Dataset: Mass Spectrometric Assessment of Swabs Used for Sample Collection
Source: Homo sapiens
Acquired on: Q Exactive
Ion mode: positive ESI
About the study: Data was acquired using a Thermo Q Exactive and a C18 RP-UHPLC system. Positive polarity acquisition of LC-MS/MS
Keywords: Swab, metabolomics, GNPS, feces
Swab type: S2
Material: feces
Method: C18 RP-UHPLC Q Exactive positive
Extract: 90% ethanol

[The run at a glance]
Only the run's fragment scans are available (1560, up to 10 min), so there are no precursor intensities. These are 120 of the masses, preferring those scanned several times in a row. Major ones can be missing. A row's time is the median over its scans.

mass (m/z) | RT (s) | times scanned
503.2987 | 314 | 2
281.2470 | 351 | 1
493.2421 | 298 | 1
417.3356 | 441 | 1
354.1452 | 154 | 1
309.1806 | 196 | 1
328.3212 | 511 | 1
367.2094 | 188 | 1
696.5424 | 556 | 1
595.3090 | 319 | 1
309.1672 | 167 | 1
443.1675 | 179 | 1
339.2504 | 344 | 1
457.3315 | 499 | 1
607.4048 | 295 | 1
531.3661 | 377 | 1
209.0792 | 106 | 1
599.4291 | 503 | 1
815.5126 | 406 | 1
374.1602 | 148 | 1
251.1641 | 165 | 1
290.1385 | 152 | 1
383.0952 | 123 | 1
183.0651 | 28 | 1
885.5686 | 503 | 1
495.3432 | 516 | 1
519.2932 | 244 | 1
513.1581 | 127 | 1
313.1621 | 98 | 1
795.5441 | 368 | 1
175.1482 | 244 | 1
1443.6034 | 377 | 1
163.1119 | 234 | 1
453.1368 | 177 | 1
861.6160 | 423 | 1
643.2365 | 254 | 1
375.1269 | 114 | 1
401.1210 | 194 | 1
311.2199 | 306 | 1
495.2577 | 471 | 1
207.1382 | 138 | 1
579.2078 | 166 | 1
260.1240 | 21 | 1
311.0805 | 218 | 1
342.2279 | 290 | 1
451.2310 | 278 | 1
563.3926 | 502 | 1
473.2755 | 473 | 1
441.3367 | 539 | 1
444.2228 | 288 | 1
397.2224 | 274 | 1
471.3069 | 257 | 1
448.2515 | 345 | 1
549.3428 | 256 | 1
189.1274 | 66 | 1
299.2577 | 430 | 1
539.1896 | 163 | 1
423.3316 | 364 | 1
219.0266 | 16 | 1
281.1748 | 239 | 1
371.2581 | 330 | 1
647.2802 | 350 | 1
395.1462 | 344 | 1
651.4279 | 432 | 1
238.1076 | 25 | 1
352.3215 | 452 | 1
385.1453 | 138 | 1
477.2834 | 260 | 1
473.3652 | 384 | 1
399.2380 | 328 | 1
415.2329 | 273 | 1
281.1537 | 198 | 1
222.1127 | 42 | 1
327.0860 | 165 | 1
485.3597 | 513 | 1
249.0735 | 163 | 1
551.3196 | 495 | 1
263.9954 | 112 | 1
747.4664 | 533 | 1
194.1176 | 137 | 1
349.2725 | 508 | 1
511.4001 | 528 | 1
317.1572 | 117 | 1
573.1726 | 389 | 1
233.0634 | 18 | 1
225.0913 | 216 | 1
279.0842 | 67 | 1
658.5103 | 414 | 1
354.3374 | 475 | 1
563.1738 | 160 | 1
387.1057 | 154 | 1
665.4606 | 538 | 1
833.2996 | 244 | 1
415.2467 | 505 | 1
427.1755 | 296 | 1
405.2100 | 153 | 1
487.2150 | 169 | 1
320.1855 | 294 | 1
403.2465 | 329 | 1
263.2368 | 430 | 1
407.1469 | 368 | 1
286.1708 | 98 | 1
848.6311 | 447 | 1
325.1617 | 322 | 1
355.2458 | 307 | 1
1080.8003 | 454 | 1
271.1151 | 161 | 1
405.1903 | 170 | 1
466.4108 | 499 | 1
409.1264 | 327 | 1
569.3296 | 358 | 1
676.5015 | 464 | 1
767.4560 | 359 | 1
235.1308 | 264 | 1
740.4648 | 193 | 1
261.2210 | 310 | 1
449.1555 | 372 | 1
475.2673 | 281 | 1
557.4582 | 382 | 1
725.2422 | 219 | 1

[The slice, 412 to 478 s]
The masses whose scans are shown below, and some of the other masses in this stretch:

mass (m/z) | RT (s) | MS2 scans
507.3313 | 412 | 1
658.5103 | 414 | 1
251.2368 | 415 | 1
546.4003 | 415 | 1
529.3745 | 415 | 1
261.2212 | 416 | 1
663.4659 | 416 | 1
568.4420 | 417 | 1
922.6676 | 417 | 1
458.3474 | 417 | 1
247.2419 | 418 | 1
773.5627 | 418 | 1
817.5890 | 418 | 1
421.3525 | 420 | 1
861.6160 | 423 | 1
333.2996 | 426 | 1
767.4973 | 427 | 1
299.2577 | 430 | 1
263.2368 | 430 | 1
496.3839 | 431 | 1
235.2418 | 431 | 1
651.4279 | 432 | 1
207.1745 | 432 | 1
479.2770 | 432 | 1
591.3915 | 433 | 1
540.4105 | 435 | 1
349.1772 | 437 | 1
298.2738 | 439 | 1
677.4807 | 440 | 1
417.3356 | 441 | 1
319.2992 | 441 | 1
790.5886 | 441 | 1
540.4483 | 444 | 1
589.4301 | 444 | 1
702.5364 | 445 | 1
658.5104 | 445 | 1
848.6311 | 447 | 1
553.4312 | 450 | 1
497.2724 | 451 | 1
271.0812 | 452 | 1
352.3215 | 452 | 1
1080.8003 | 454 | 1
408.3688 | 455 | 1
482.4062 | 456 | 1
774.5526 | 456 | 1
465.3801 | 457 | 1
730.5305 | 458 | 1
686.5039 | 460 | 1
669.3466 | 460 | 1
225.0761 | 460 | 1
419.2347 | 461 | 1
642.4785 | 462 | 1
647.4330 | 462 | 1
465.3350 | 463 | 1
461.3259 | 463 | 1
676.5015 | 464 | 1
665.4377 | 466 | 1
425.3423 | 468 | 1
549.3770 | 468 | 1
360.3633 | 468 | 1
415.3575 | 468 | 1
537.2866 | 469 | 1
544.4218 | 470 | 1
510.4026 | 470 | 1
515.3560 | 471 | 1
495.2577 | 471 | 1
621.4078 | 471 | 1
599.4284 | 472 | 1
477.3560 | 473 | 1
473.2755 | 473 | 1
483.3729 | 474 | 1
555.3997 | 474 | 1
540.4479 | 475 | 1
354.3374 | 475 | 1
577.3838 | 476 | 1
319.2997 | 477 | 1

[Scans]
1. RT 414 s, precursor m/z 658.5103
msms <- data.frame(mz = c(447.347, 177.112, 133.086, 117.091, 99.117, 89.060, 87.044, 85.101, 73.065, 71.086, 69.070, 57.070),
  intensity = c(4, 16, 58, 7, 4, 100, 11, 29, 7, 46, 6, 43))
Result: [M+NH4]+ of C33H68O11; a weak lead is C13-Alcohol-10-ethoxylate, CCCCCCCCCCCCCOCCOCCOCCOCCOCCOCCOCCOCCOCCOCCO or something close to it. Estimated probability 0.53. Class: Organooxygen compounds.
Peak assignments: 57.070 C4H9+; 69.070 C5H9+; 71.086 C5H11+; 73.065 C4H9O+; 85.101 C6H13+; 87.044 C4H7O2+; 89.060 C4H9O2+; 99.117 C7H15+; 117.091 C6H13O2+; 133.086 C6H13O3+; 177.112 C8H17O4+
Possible structures for C33H68O11 [M+NH4]+ (probability): C13-Alcohol-10-ethoxylate, CCCCCCCCCCCCCOCCOCCOCCOCCOCCOCCOCCOCCOCCOCCO (0.38); CC(C)CCCCCCCCCCOCCOCCOCCOCCOCCOCCOCCOCCOCCOCCO (0.04); other (0.58)

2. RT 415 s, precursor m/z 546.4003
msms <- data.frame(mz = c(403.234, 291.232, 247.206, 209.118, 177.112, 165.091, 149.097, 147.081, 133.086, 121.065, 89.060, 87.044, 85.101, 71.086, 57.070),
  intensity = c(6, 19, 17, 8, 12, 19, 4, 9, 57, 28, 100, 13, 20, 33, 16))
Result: [M+NH4]+ of C29H52O8; a weak lead is CCCCCCCCCc1ccc(OCCOCCOCCOCCOCCOCCOCCO)cc1 or something close to it. Estimated probability 0.52. Class: Benzene and substituted derivatives.
Peak assignments: 57.070 C4H9+; 71.086 C5H11+; 85.101 C6H13+; 87.044 C4H7O2+; 121.065 C8H9O+; 147.081 C10H11O+; 149.097 C10H13O+; 165.091 C10H13O2+; 209.118 C12H17O3+; 247.206 C17H27O+; 291.232 C19H31O2+; 403.234 C20H35O8+ (loss of C9H21N)
Possible structures for C29H52O8 [M+NH4]+ (probability): CCCCCCCCCc1ccc(OCCOCCOCCOCCOCCOCCOCCO)cc1 (0.22); CCCCCCC(C)(C)c1ccc(OCCOCCOCCOCCOCCOCCOCCO)cc1 (0.18); other (0.60)

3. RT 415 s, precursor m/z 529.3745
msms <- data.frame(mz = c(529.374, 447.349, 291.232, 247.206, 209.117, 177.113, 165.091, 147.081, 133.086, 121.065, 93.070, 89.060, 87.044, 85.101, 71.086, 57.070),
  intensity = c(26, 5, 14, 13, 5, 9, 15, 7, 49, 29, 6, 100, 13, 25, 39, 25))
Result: Elutes with scan 2, and the two masses fit one molecule, C29H52O8, as [M+NH4]+ there and [M+H]+ here. The ion is then C29H53O8+.
Peak assignments: 57.070 C4H9+; 71.086 C5H11+; 85.101 C6H13+; 87.044 C4H7O2+; 93.070 C7H9+; 121.065 C8H9O+; 147.081 C10H11O+; 165.091 C10H13O2+; 209.117 C12H17O3+; 247.206 C17H27O+; 291.232 C19H31O2+; 447.349 C28H47O4+; 529.374 precursor
Possible structures for C29H52O8 [M+H]+ (probability): CCCCCCCCCc1ccc(OCCOCCOCCOCCOCCOCCOCCO)cc1 (0.43); CCCCCCC(C)(C)c1ccc(OCCOCCOCCOCCOCCOCCOCCO)cc1 (0.05); CCCCCCCCCc1ccccc1OCCOCCOCCOCCOCCOCCOCCO (0.03); other (0.49)

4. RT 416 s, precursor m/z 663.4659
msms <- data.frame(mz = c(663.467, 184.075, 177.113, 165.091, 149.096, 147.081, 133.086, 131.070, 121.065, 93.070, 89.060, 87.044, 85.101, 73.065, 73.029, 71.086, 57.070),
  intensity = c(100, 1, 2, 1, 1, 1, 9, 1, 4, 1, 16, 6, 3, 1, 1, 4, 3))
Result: Appears at about the same time as scan 1, and together they fit one molecule, C33H68O11, as [M+NH4]+ there and [M+Na]+ here. The ion is then C33H68NaO11+.
Peak assignments: 57.070 C4H9+; 71.086 C5H11+; 73.029 C3H5O2+; 73.065 C4H9O+; 85.101 C6H13+; 87.044 C4H7O2+; 89.060 C4H9O2+; 93.070 C7H9+; 121.065 C8H9O+; 131.070 C6H11O3+; 133.086 C6H13O3+; 147.081 C10H11O+; 149.096 C10H13O+; 165.091 C10H13O2+; 177.113 C8H17O4+; 663.467 precursor

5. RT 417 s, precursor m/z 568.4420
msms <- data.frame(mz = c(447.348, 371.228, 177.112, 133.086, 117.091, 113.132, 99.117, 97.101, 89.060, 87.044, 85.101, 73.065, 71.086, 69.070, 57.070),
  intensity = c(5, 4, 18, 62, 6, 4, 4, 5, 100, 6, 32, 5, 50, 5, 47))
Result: C29H62NO9+; most likely C29H58O9 as [M+NH4]+. No structure assigned. Estimated probability 0.97.
Peak assignments: 57.070 C4H9+; 69.070 C5H9+; 71.086 C5H11+; 73.065 C4H9O+; 85.101 C6H13+; 87.044 C4H7O2+; 89.060 C4H9O2+; 97.101 C7H13+; 99.117 C7H15+; 113.132 C8H17+; 117.091 C6H13O2+; 133.086 C6H13O3+; 177.112 C8H17O4+; 371.228 C16H35O9+ (loss of C13H27N)
Possible structures for C29H58O9 [M+NH4]+ (probability): CCCCCCCCCCCCCOCCOCCOCCOCCOCCOCCOCCC(=O)OC (0.11); CCCCCCCCCCCCOCCOCCOCCOCCOCCOCCOCCC(=O)OCC (0.09); CCCCCCCCCCCCCCOCCOCCOCCOCCOCCOCCOCCC(=O)O (in silico) (0.04); other (0.76)

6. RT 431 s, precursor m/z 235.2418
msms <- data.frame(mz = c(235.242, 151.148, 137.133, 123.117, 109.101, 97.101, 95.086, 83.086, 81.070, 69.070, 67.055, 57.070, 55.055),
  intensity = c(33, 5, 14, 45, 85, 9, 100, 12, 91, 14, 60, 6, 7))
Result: Ion formula C17H31+; adduct and structure open. Estimated probability 1.00.
Peak assignments: 55.055 C4H7+ (loss of C13H24); 57.070 C4H9+ (loss of C13H22); 67.055 C5H7+ (loss of C12H24); 69.070 C5H9+ (loss of C12H22); 81.070 C6H9+ (loss of C11H22); 83.086 C6H11+ (loss of C11H20); 95.086 C7H11+ (loss of C10H20); 97.101 C7H13+ (loss of C10H18); 109.101 C8H13+ (loss of C9H18); 123.117 C9H15+ (loss of C8H16); 137.133 C10H17+ (loss of C7H14); 151.148 C11H19+ (loss of C6H12); 235.242 precursor
Possible structures (probability): heptadeca-8,10-dien-7-ol, CCCCCCC=CC=CC(O)CCCCCC as [M+H-H2O]+ (0.07); heptadeca-9,11-dien-8-ol, CCCCCC=CC=CC(O)CCCCCCC as [M+H-H2O]+ (0.07); heptadeca-7,9-dien-6-ol, CCCCCCCC=CC=CC(O)CCCCC as [M+H-H2O]+ (0.07); 3Z,6Z,9Z-Heptadecatriene, CCC=CCC=CCC=CCCCCCCC as [M+H]+ (0.07); other (0.72)

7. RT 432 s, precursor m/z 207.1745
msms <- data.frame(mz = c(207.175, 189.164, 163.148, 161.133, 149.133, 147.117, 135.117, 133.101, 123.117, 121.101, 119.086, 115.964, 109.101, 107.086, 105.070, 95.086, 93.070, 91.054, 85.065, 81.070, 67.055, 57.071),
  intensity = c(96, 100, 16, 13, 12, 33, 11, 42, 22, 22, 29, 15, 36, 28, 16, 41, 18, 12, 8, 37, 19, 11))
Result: Ion formula C14H23O+; adduct and structure open. Estimated probability 1.00.
Peak assignments: 57.071 C4H9+ (loss of C10H14O); 67.055 C5H7+ (loss of C9H16O); 81.070 C6H9+ (loss of C8H14O); 85.065 C5H9O+ (loss of C9H14); 91.054 C7H7+ (loss of C7H16O); 93.070 C7H9+ (loss of C7H14O); 95.086 C7H11+ (loss of C7H12O); 105.070 C8H9+ (loss of C6H14O); 107.086 C8H11+ (loss of C6H12O); 109.101 C8H13+ (loss of C6H10O); 119.086 C9H11+ (loss of C5H12O); 121.101 C9H13+ (loss of C5H10O); 123.117 C9H15+ (loss of C5H8O); 133.101 C10H13+ (loss of C4H10O); 135.117 C10H15+ (loss of C4H8O); 147.117 C11H15+ (loss of C3H8O); 149.133 C11H17+ (loss of C3H6O); 161.133 C12H17+ (loss of C2H6O); 163.148 C12H19+ (loss of C2H4O); 189.164 C14H21+ (loss of H2O); 207.175 precursor

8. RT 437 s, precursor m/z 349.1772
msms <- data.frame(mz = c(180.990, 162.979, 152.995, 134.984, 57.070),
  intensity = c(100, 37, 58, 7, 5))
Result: Ion formula C16H30O6P+; adduct and structure open. Another ion of the same compound would help confirm this. Estimated probability 0.91.
Peak assignments: 57.070 C4H9+; 134.984 C3H4O4P+; 152.995 C3H6O5P+ (loss of C13H24O); 162.979 C4H4O5P+ (loss of C12H26O); 180.990 C4H6O6P+ (loss of C12H24)

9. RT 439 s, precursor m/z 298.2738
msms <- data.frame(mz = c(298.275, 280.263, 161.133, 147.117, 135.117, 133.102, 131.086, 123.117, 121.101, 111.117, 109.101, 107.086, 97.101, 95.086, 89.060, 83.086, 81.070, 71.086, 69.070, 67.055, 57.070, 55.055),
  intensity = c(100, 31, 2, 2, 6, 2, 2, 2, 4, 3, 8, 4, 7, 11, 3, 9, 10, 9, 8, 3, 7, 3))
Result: Ion formula C18H36NO2+; adduct and structure open. Estimated probability 1.00.
Peak assignments: 55.055 C4H7+; 57.070 C4H9+; 67.055 C5H7+; 69.070 C5H9+; 71.086 C5H11+; 81.070 C6H9+; 83.086 C6H11+; 95.086 C7H11+; 97.101 C7H13+; 107.086 C8H11+; 109.101 C8H13+ (loss of C10H23NO2); 111.117 C8H15+ (loss of C10H21NO2); 121.101 C9H13+; 123.117 C9H15+ (loss of C9H21NO2); 131.086 C10H11+; 133.102 C10H13+; 135.117 C10H15+; 147.117 C11H15+; 161.133 C12H17+; 280.263 C18H34NO+ (loss of H2O); 298.275 precursor

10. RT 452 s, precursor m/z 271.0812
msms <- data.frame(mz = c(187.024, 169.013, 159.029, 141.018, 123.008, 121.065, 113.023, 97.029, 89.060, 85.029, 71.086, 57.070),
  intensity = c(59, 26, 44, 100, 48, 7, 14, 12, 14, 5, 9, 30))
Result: C12H15O7+; most likely C12H14O7 as [M+H]+. No structure assigned. Estimated probability 0.74. Class: Carboxylic acids and derivatives.
Peak assignments: 57.070 C4H9+; 71.086 C5H11+ (loss of C7H4O7); 85.029 C4H5O2+ (loss of C8H10O5); 89.060 C4H9O2+ (loss of C8H6O5); 97.029 C5H5O2+ (loss of C7H10O5); 113.023 C5H5O3+ (loss of C7H10O4); 121.065 C8H9O+ (loss of C4H6O6); 141.018 C6H5O4+ (loss of C6H10O3); 159.029 C6H7O5+ (loss of C6H8O2); 169.013 C7H5O5+ (loss of C5H10O2); 187.024 C7H7O6+ (loss of C5H8O)

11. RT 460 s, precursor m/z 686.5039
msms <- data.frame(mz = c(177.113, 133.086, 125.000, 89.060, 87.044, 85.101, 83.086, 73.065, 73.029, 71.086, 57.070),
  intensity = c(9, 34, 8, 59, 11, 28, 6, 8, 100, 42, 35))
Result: C34H72NO12+; most likely C34H68O12 as [M+NH4]+. No structure assigned. Estimated probability 0.98. Class: Carboxylic acids and derivatives.
Peak assignments: 57.070 C4H9+; 71.086 C5H11+; 73.029 C3H5O2+; 73.065 C4H9O+; 83.086 C6H11+; 85.101 C6H13+; 87.044 C4H7O2+; 89.060 C4H9O2+; 133.086 C6H13O3+; 177.113 C8H17O4+
Possible structures for C34H68O12 [M+NH4]+ (probability): CCCCCCCCCCCCCOCCOCCOCCOCCOCCOCCOCCOCCOCCOCCC(=O)O (0.17); CCCCCCCCCCCCCOCCOCCOCCOCCOCCOCCOCCOCCOCCOCCOC=O (in silico) (0.12); other (0.71)

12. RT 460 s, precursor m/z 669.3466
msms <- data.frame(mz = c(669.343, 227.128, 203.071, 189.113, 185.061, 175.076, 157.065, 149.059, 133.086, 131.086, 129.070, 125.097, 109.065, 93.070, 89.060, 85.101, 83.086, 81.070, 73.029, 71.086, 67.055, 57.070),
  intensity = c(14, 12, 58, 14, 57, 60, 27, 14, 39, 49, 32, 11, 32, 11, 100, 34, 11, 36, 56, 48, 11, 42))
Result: By mass alone: 133.086 C6H13O3+, 131.086 C10H11+, 129.070 C10H9+, 125.097 C8H13O+, 93.070 C7H9+, 89.060 C4H9O2+, 85.101 C6H13+, 83.086 C6H11+, 81.070 C6H9+, 73.029 C3H5O2+, 71.086 C5H11+, 67.055 C5H7+, 57.070 C4H9+. Possible markers: 133.086 (polyethylene glycol unit), 89.060 (polyethylene glycol unit). Formula candidates: C34H53O13+ 0.34.

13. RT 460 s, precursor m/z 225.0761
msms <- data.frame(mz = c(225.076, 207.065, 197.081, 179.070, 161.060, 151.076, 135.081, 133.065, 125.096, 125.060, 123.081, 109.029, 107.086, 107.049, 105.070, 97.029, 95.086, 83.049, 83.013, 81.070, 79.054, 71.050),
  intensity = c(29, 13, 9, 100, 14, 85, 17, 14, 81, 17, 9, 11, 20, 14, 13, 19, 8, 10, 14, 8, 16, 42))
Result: Ion formula C11H13O5+; adduct and structure open. Estimated probability 1.00.
Peak assignments: 71.050 C4H7O+ (loss of C7H6O4); 79.054 C6H7+ (loss of C5H6O5); 81.070 C6H9+ (loss of C5H4O5); 83.013 C4H3O2+ (loss of C7H10O3); 83.049 C5H7O+ (loss of C6H6O4); 95.086 C7H11+ (loss of C4H2O5); 97.029 C5H5O2+ (loss of C6H8O3); 105.070 C8H9+ (loss of C3H4O5); 107.049 C7H7O+ (loss of C4H6O4); 107.086 C8H11+ (loss of C3H2O5); 109.029 C6H5O2+ (loss of C5H8O3); 123.081 C8H11O+ (loss of C3H2O4); 125.060 C7H9O2+ (loss of C4H4O3); 125.096 C8H13O+ (loss of C3O4); 133.065 C9H9O+ (loss of C2H4O4); 135.081 C9H11O+ (loss of C2H2O4); 151.076 C9H11O2+ (loss of C2H2O3); 161.060 C10H9O2+ (loss of CH2O2 + H2O); 179.070 C10H11O3+ (loss of CH2O2); 197.081 C10H13O4+ (loss of CO); 207.065 C11H11O4+ (loss of H2O); 225.076 precursor

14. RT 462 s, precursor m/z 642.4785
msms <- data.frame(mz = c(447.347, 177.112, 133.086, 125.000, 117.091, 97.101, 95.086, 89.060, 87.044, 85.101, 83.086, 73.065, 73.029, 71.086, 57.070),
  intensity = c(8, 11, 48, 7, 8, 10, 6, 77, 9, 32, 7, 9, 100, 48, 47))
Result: C32H68NO11+; most likely C32H64O11 as [M+NH4]+. No structure assigned. Estimated probability 0.98.
Peak assignments: 57.070 C4H9+; 71.086 C5H11+; 73.029 C3H5O2+; 73.065 C4H9O+; 83.086 C6H11+; 85.101 C6H13+; 87.044 C4H7O2+; 89.060 C4H9O2+; 95.086 C7H11+; 97.101 C7H13+; 117.091 C6H13O2+; 133.086 C6H13O3+; 177.112 C8H17O4+
Possible structures for C32H64O11 [M+NH4]+ (probability): CCCCCCCCCCCCCOCCOCCOCCOCCOCCOCCOCCOCCOCCOC=O (in silico) (0.15); CCCCCCCCCCCCCOCCOCCOCCOCCOCCOCCOCCOCCOCCC(=O)O (0.05); other (0.80)

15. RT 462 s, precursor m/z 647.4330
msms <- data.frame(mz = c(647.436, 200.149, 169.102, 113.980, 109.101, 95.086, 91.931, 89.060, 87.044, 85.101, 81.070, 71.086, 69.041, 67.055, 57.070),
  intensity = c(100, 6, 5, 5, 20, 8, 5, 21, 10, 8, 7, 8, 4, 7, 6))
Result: Appears at about the same time as scan 14, and together they fit one molecule, C32H64O11, as [M+NH4]+ there and [M+Na]+ here. That would make the ion C32H64NaO11+.
Peak assignments: 57.070 C4H9+; 67.055 C5H7+; 71.086 C5H11+; 81.070 C6H9+; 85.101 C6H13+; 87.044 C4H7O2+; 89.060 C4H9O2+; 95.086 C7H11+; 109.101 C8H13+; 169.102 C13H13+; 647.436 precursor

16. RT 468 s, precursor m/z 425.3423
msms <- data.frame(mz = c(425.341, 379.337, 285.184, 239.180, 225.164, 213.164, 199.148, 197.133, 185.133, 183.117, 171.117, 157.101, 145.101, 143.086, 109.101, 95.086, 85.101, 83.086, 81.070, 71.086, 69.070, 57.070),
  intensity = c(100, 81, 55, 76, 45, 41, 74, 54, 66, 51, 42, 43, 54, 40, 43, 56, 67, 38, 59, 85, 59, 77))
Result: Ion formula C29H45O2+; adduct and structure open. Estimated probability 0.93.
Peak assignments: 57.070 C4H9+; 69.070 C5H9+; 71.086 C5H11+; 81.070 C6H9+; 83.086 C6H11+; 85.101 C6H13+; 95.086 C7H11+; 109.101 C8H13+; 143.086 C11H11+; 145.101 C11H13+; 157.101 C12H13+; 171.117 C13H15+; 183.117 C14H15+; 185.133 C14H17+; 197.133 C15H17+; 199.148 C15H19+; 213.164 C16H21+; 225.164 C17H21+; 239.180 C18H23+ (loss of C11H22O2); 285.184 C19H25O2+ (loss of C10H20); 379.337 C28H43+ (loss of CH2O2); 425.341 precursor

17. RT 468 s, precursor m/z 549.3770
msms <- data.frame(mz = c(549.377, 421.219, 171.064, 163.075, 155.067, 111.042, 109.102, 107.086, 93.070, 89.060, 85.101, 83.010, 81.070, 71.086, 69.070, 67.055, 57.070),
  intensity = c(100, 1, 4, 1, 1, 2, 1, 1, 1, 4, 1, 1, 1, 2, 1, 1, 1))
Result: C30H54NaO7+; most likely C30H54O7 as [M+Na]+. No structure assigned. Another ion of the same compound would help confirm this. Estimated probability 0.91.
Peak assignments: 57.070 C4H9+; 67.055 C5H7+; 69.070 C5H9+; 71.086 C5H11+; 81.070 C6H9+; 83.010 C2H4NaO2+; 85.101 C6H13+; 93.070 C7H9+; 107.086 C8H11+; 109.102 C8H13+; 111.042 C4H8NaO2+; 155.067 C6H12NaO3+; 163.075 C10H11O2+; 171.064 C6H12NaO4+; 421.219 C21H34NaO7+ (loss of C9H20); 549.377 precursor

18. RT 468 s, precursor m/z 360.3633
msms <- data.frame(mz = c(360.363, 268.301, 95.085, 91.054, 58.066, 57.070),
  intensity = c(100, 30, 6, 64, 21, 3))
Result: [M]+ of C25H46N: Cetalkonium, CCCCCCCCCCCCCCCC[N+](C)(C)Cc1ccccc1, or an isomer much like it. Estimated probability 0.95. Class: Benzene and substituted derivatives.
Peak assignments: 57.070 C4H9+; 58.066 C3H8N+; 91.054 C7H7+; 95.085 C7H11+; 268.301 C18H38N+ (loss of C7H8); 360.363 precursor

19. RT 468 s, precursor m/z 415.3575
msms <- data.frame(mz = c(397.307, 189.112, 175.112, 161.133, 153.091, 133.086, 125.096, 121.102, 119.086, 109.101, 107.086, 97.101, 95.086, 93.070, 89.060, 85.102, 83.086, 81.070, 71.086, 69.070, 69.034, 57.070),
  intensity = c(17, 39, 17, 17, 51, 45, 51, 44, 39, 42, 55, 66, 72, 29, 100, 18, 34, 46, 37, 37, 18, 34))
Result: C28H47O2+; most likely C28H46O2 as [M+H]+. No structure assigned. Estimated probability 0.90.
Peak assignments: 57.070 C4H9+; 69.034 C4H5O+; 69.070 C5H9+; 71.086 C5H11+; 81.070 C6H9+; 83.086 C6H11+; 85.102 C6H13+; 93.070 C7H9+; 95.086 C7H11+; 97.101 C7H13+; 107.086 C8H11+; 109.101 C8H13+; 119.086 C9H11+; 121.102 C9H13+; 125.096 C8H13O+; 153.091 C9H13O2+; 161.133 C12H17+; 175.112 C12H15O+

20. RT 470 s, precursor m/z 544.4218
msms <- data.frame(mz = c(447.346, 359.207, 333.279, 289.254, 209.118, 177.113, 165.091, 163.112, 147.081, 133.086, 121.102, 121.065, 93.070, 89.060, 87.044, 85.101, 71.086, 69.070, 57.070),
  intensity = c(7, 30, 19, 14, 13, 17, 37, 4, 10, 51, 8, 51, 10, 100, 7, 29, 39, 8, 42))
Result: Elutes with scan 17, and together they fit one molecule, C30H54O7, as [M+Na]+ there and [M+NH4]+ here. The ion is then C30H58NO7+.
Peak assignments: 57.070 C4H9+; 69.070 C5H9+; 71.086 C5H11+; 85.101 C6H13+; 87.044 C4H7O2+; 93.070 C7H9+; 121.065 C8H9O+; 121.102 C9H13+; 147.081 C10H11O+; 163.112 C11H15O+; 165.091 C10H13O2+; 209.118 C12H17O3+; 289.254 C20H33O+; 359.207 C18H31O7+ (loss of C12H27N); 447.346 C28H47O4+

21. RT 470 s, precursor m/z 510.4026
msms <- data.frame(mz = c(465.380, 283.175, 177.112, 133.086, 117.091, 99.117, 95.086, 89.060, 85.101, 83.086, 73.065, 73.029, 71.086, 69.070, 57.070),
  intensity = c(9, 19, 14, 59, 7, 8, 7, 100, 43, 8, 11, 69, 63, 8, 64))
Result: C26H56NO8+; most likely C26H52O8 as [M+NH4]+. No structure assigned. Estimated probability 0.87.
Peak assignments: 57.070 C4H9+; 69.070 C5H9+; 71.086 C5H11+; 73.029 C3H5O2+; 73.065 C4H9O+; 83.086 C6H11+; 85.101 C6H13+; 89.060 C4H9O2+; 95.086 C7H11+; 99.117 C7H15+; 117.091 C6H13O2+; 133.086 C6H13O3+; 177.112 C8H17O4+; 283.175 C12H27O7+; 465.380 C25H53O7+ (loss of CH3NO)

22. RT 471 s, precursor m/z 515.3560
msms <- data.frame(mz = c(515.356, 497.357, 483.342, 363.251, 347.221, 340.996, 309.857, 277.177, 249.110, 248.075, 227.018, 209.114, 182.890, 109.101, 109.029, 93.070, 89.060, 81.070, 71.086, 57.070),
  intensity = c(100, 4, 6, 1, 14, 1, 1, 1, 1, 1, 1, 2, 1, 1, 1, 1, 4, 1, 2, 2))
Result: Appears at about the same time as scan 21, and the two masses fit one molecule, C26H52O8, as [M+NH4]+ there and [M+Na]+ here. That would make the ion C26H52NaO8+.

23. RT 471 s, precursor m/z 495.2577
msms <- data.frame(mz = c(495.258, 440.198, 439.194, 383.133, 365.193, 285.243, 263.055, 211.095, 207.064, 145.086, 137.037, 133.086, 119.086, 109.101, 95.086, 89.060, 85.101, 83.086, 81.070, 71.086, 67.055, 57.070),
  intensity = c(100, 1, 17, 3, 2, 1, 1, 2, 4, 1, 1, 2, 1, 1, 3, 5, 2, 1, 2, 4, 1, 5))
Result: Tentative composition C24H40NaO9+. Another ion of the same compound would help confirm this. Estimated probability 0.67.
Peak assignments: 57.070 C4H9+; 67.055 C5H7+; 71.086 C5H11+; 81.070 C6H9+; 83.086 C6H11+; 85.101 C6H13+; 89.060 C4H9O2+; 95.086 C7H11+; 109.101 C8H13+; 119.086 C9H11+; 133.086 C6H13O3+; 145.086 C7H13O3+; 207.064 C9H12NaO4+; 211.095 C9H16NaO4+; 263.055 C13H11O6+; 285.243 C17H33O3+; 365.193 C18H30NaO6+ (loss of C6H10O3); 383.133 C16H24NaO9+ (loss of C8H16); 439.194 C20H32NaO9+ (loss of C4H8); 495.258 precursor

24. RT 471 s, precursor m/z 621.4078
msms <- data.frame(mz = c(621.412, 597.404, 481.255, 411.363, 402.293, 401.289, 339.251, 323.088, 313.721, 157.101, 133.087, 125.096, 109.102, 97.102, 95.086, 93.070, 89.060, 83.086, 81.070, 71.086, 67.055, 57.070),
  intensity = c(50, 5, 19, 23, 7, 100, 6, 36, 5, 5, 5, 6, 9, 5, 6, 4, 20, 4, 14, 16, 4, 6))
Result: C30H63NaO9P+; most likely C30H63O9P as [M+Na]+. No structure assigned. Another ion of the same compound would help confirm this. Estimated probability 0.72.
Peak assignments: 57.070 C4H9+; 67.055 C5H7+; 71.086 C5H11+; 81.070 C6H9+; 83.086 C6H11+; 89.060 C4H9O2+; 93.070 C7H9+; 95.086 C7H11+; 97.102 C7H13+; 109.102 C8H13+; 125.096 C8H13O+; 133.087 C6H13O3+; 157.101 C12H13+; 339.251 C18H36NaO4+; 411.363 C29H47O+; 481.255 C20H43NaO9P+ (loss of C10H20); 621.412 precursor

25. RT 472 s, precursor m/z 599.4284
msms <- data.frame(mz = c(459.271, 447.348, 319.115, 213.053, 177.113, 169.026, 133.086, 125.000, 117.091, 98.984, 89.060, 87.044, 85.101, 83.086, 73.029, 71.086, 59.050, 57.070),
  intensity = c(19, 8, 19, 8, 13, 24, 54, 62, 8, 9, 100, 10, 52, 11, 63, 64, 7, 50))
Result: C30H64O9P+; most likely C30H63O9P as [M+H]+. No structure assigned. Estimated probability 0.80.
Peak assignments: 57.070 C4H9+; 59.050 C3H7O+; 71.086 C5H11+; 73.029 C3H5O2+; 83.086 C6H11+; 85.101 C6H13+; 87.044 C4H7O2+; 89.060 C4H9O2+; 98.984 H4O4P+; 117.091 C6H13O2+; 125.000 C2H6O4P+; 133.086 C6H13O3+; 169.026 C4H10O5P+; 177.113 C8H17O4+; 213.053 C6H14O6P+; 319.115 C10H24O9P+; 447.348 C28H47O4+; 459.271 C20H44O9P+ (loss of C10H20)

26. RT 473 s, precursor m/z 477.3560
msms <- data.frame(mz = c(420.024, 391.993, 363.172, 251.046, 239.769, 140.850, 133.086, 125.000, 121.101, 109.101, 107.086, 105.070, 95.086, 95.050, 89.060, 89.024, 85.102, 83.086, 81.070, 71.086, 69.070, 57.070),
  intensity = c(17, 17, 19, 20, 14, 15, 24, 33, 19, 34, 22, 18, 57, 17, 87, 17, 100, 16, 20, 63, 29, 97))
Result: By mass alone: 133.086 C6H13O3+, 121.101 C9H13+, 109.101 C8H13+, 107.086 C8H11+, 105.070 C8H9+, 95.086 C7H11+, 95.050 C6H7O+, 89.060 C4H9O2+, 89.024 C3H5O3+, 85.102 C6H13+, 83.086 C6H11+, 81.070 C6H9+, 71.086 C5H11+, 69.070 C5H9+, 57.070 C4H9+. Possible markers: 133.086 (polyethylene glycol unit), 89.060 (polyethylene glycol unit).

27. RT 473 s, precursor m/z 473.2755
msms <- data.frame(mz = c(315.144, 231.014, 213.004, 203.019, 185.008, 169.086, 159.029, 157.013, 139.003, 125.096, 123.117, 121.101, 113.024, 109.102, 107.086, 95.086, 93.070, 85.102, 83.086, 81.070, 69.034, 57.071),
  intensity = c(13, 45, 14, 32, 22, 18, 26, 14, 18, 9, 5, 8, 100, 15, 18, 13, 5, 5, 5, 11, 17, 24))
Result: C24H41O9+; most likely C24H40O9 as [M+H]+. No structure assigned. Estimated probability 0.79. Class: Carboxylic acids and derivatives.
Peak assignments: 57.071 C4H9+; 69.034 C4H5O+; 81.070 C6H9+; 83.086 C6H11+; 85.102 C6H13+; 93.070 C7H9+; 95.086 C7H11+; 107.086 C8H11+; 109.102 C8H13+; 113.024 C5H5O3+; 121.101 C9H13+; 123.117 C9H15+; 125.096 C8H13O+; 157.013 C6H5O5+; 159.029 C6H7O5+; 169.086 C9H13O3+; 185.008 C7H5O6+; 203.019 C7H7O7+; 213.004 C8H5O7+; 231.014 C8H7O8+; 315.144 C15H23O7+ (loss of C9H18O2)
Possible structures for C24H40O9 [M+H]+ (probability): tetrabutyl oxolane-2,3,4,5-tetracarboxylate, CCCCOC(=O)C1OC(C(=O)OCCCC)C(C(=O)OCCCC)C1C(=O)OCCCC (0.15); tetrakis(2-methylpropyl) oxolane-2,3,4,5-tetracarboxylate, CC(C)COC(=O)C1OC(C(=O)OCC(C)C)C(C(=O)OCC(C)C)C1C(=O)OCC(C)C (0.13); other (0.72)

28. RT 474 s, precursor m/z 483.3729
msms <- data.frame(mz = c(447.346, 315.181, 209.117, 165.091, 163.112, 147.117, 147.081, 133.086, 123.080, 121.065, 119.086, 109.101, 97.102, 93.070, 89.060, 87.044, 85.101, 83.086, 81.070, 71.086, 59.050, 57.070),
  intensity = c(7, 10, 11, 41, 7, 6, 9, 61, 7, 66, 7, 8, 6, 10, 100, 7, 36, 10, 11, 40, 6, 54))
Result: By mass alone: 147.117 C11H15+, 133.086 C6H13O3+, 121.065 C8H9O+, 119.086 C9H11+, 109.101 C8H13+, 97.102 C7H13+, 93.070 C7H9+, 89.060 C4H9O2+, 87.044 C4H7O2+, 85.101 C6H13+, 83.086 C6H11+, 81.070 C6H9+, 71.086 C5H11+, 59.050 C3H7O+, 57.070 C4H9+. Possible markers: 133.086 (polyethylene glycol unit), 89.060 (polyethylene glycol unit).

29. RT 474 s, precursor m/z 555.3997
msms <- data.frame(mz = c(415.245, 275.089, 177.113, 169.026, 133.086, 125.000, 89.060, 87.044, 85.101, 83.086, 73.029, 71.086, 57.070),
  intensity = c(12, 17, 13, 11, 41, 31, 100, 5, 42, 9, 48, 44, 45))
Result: C28H60O8P+; most likely C28H59O8P as [M+H]+. No structure assigned. Estimated probability 0.93. Class: Organic phosphoric acids and derivatives.
Peak assignments: 57.070 C4H9+; 71.086 C5H11+; 73.029 C3H5O2+; 83.086 C6H11+; 85.101 C6H13+; 87.044 C4H7O2+; 125.000 C2H6O4P+; 169.026 C4H10O5P+; 275.089 C8H20O8P+; 415.245 C18H40O8P+ (loss of C10H20)
Possible structures for C28H59O8P [M+H]+ (probability): bis[2-(2-decoxyethoxy)ethyl] hydrogen phosphate, CCCCCCCCCCOCCOCCOP(=O)(O)OCCOCCOCCCCCCCCCC (0.44); CCCCCCCCCCCCCCCCCCCCOCCOCCOCCOCCOP(=O)(O)O (0.06); other (0.50)

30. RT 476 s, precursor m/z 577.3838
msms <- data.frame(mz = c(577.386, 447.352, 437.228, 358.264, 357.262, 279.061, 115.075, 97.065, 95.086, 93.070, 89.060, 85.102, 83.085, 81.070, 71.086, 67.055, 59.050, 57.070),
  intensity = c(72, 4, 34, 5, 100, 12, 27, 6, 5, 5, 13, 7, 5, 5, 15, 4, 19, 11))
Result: Appears at about the same time as scan 29, and together they fit one molecule, C28H59O8P, as [M+H]+ there and [M+Na]+ here. [M+Na]+ of C28H59O8P; a weak lead is bis[2-(2-decoxyethoxy)ethyl] hydrogen phosphate, CCCCCCCCCCOCCOCCOP(=O)(O)OCCOCCOCCCCCCCCCC or something close to it. Estimated probability 0.51. Class: Organic phosphoric acids and derivatives. Another ion of the same compound would help confirm this.
Peak assignments: 57.070 C4H9+; 59.050 C3H7O+; 67.055 C5H7+; 71.086 C5H11+; 81.070 C6H9+; 83.085 C6H11+; 85.102 C6H13+; 93.070 C7H9+; 95.086 C7H11+; 97.065 C6H9O+; 115.075 C6H11O2+; 279.061 C8H17NaO7P+; 357.262 C18H38NaO5+; 437.228 C18H39NaO8P+ (loss of C10H20); 577.386 precursor

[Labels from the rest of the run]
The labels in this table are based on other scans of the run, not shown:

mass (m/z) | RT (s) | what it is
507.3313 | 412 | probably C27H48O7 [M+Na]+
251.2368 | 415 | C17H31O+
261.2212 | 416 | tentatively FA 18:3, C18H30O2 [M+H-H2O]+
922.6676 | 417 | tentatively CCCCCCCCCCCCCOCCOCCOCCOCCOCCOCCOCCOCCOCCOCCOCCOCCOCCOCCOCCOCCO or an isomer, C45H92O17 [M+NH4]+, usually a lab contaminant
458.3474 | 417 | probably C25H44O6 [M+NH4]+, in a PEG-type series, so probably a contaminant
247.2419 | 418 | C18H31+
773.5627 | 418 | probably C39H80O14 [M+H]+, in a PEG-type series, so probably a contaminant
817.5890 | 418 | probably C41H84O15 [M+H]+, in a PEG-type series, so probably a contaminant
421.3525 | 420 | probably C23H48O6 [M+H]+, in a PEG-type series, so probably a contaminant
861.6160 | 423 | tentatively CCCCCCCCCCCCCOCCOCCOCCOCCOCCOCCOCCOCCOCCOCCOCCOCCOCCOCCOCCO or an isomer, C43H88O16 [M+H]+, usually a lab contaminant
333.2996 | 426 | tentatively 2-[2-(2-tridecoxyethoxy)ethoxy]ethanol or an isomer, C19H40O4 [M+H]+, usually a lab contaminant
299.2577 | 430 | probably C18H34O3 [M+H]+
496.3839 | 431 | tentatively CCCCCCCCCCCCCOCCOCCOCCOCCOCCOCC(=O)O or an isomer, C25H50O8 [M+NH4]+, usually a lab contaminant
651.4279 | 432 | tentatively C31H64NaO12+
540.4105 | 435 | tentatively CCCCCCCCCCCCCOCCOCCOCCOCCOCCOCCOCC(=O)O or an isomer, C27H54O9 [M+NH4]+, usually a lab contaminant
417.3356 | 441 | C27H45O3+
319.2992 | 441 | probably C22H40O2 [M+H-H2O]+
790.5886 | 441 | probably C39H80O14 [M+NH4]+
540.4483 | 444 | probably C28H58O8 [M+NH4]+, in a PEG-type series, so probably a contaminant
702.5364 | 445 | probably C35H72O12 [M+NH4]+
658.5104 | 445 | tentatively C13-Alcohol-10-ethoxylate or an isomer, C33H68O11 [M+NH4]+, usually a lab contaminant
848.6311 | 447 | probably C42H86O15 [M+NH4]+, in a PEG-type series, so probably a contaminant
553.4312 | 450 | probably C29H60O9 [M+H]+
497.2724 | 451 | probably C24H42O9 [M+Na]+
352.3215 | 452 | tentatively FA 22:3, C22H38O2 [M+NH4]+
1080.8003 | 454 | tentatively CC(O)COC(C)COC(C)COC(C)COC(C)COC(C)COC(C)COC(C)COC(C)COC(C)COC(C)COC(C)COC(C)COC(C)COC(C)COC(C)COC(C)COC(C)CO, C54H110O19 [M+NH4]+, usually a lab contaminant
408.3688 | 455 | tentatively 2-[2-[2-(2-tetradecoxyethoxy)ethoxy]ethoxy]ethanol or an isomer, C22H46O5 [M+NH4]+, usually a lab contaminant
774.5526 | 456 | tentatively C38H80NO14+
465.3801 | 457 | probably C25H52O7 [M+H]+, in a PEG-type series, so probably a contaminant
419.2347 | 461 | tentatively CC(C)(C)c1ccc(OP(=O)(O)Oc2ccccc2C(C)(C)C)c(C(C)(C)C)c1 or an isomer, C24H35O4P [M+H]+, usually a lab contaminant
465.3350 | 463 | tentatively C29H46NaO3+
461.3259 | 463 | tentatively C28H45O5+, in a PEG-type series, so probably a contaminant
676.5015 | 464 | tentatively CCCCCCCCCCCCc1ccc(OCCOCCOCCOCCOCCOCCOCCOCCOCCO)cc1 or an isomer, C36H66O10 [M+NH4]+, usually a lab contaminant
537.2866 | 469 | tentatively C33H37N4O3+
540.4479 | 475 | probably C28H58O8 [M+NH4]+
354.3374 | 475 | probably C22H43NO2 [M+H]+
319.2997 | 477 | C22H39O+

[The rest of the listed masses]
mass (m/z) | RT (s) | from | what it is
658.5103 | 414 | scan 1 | tentatively C13-Alcohol-10-ethoxylate or an isomer, C33H68O11 [M+NH4]+, usually a lab contaminant
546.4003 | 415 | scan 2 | tentatively CCCCCCCCCc1ccc(OCCOCCOCCOCCOCCOCCOCCO)cc1 or an isomer, C29H52O8 [M+NH4]+, usually a lab contaminant
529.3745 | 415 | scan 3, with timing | probably [M+H]+ of the molecule that gives 546.4003 (tentatively CCCCCCCCCc1ccc(OCCOCCOCCOCCOCCOCCOCCO)cc1 or an isomer), usually a lab contaminant
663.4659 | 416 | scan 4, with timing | probably [M+Na]+ of the molecule that gives 658.5103 (tentatively C13-Alcohol-10-ethoxylate or an isomer), usually a lab contaminant
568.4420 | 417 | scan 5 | probably C29H58O9 [M+NH4]+
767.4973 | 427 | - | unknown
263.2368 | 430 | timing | probably [M+H-2H2O]+ of the molecule that gives 299.2577 (C18H34O3)
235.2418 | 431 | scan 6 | C17H31+
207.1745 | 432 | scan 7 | C14H23O+
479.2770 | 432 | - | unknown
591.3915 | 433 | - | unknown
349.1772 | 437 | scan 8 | probably C16H30O6P+
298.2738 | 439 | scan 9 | C18H36NO2+
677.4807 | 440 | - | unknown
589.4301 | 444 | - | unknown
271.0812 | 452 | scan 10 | probably C12H14O7 [M+H]+
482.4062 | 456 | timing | probably [M+NH4]+ of the molecule that gives 465.3801 (C25H52O7), in a PEG-type series, so probably a contaminant
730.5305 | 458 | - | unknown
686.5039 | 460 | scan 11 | probably C34H68O12 [M+NH4]+
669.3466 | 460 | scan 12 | unknown
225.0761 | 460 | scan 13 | C11H13O5+
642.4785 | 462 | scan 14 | probably C32H64O11 [M+NH4]+
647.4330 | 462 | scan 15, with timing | probably [M+Na]+ of the molecule that gives 642.4785 (C32H64O11)
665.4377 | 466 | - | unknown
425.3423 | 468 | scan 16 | C29H45O2+
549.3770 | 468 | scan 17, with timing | probably [M+Na]+ of the molecule that gives 544.4218 (C30H54O7)
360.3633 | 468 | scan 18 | Cetalkonium or an isomer, C25H46N [M]+, usually a lab contaminant
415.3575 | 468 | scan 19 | probably C28H46O2 [M+H]+
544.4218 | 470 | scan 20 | probably C30H54O7 [M+NH4]+
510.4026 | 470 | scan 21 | probably C26H52O8 [M+NH4]+
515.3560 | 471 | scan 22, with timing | probably [M+Na]+ of the molecule that gives 510.4026 (C26H52O8)
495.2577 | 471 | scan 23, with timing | probably [M+Na]+ of the molecule that gives 473.2755 (C24H40O9)
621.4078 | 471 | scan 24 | probably C30H63O9P [M+Na]+
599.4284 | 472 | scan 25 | probably C30H63O9P [M+H]+
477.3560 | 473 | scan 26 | unknown
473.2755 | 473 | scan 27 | probably C24H40O9 [M+H]+
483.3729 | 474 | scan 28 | unknown
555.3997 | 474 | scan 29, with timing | probably [M+H]+ of the molecule that gives 577.3838 (C28H59O8P)
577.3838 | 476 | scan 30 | tentatively bis[2-(2-decoxyethoxy)ethyl] hydrogen phosphate or an isomer, C28H59O8P [M+Na]+

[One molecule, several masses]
- At 414 s, 2 masses probably come from one molecule, tentatively C13-Alcohol-10-ethoxylate or an isomer (C33H68O11), usually a lab contaminant: 658.5103 [M+NH4]+ and 663.4659 [M+Na]+.
- At 415 s, 2 masses probably come from one molecule, tentatively CCCCCCCCCc1ccc(OCCOCCOCCOCCOCCOCCOCCO)cc1 or an isomer (C29H52O8), usually a lab contaminant: 546.4003 [M+NH4]+ and 529.3745 [M+H]+.
- At 430 s, 2 masses probably come from one molecule, C18H34O3: 299.2577 [M+H]+ and 263.2368 [M+H-2H2O]+.
- At 457 s, 2 masses probably come from one molecule, C25H52O7, in a PEG-type series, so probably a contaminant: 465.3801 [M+H]+ and 482.4062 [M+NH4]+.
- At 462 s, 2 masses probably come from one molecule, C32H64O11: 642.4785 [M+NH4]+ and 647.4330 [M+Na]+.
- At 470 s, 2 masses probably come from one molecule, C30H54O7: 544.4218 [M+NH4]+ and 549.3770 [M+Na]+.
- At 470 s, 2 masses probably come from one molecule, C26H52O8: 510.4026 [M+NH4]+ and 515.3560 [M+Na]+.
- At 473 s, 2 masses probably come from one molecule, C24H40O9: 473.2755 [M+H]+ and 495.2577 [M+Na]+.
- At 476 s, 2 masses probably come from one molecule, tentatively bis[2-(2-decoxyethoxy)ethyl] hydrogen phosphate or an isomer (C28H59O8P): 577.3838 [M+Na]+ and 555.3997 [M+H]+.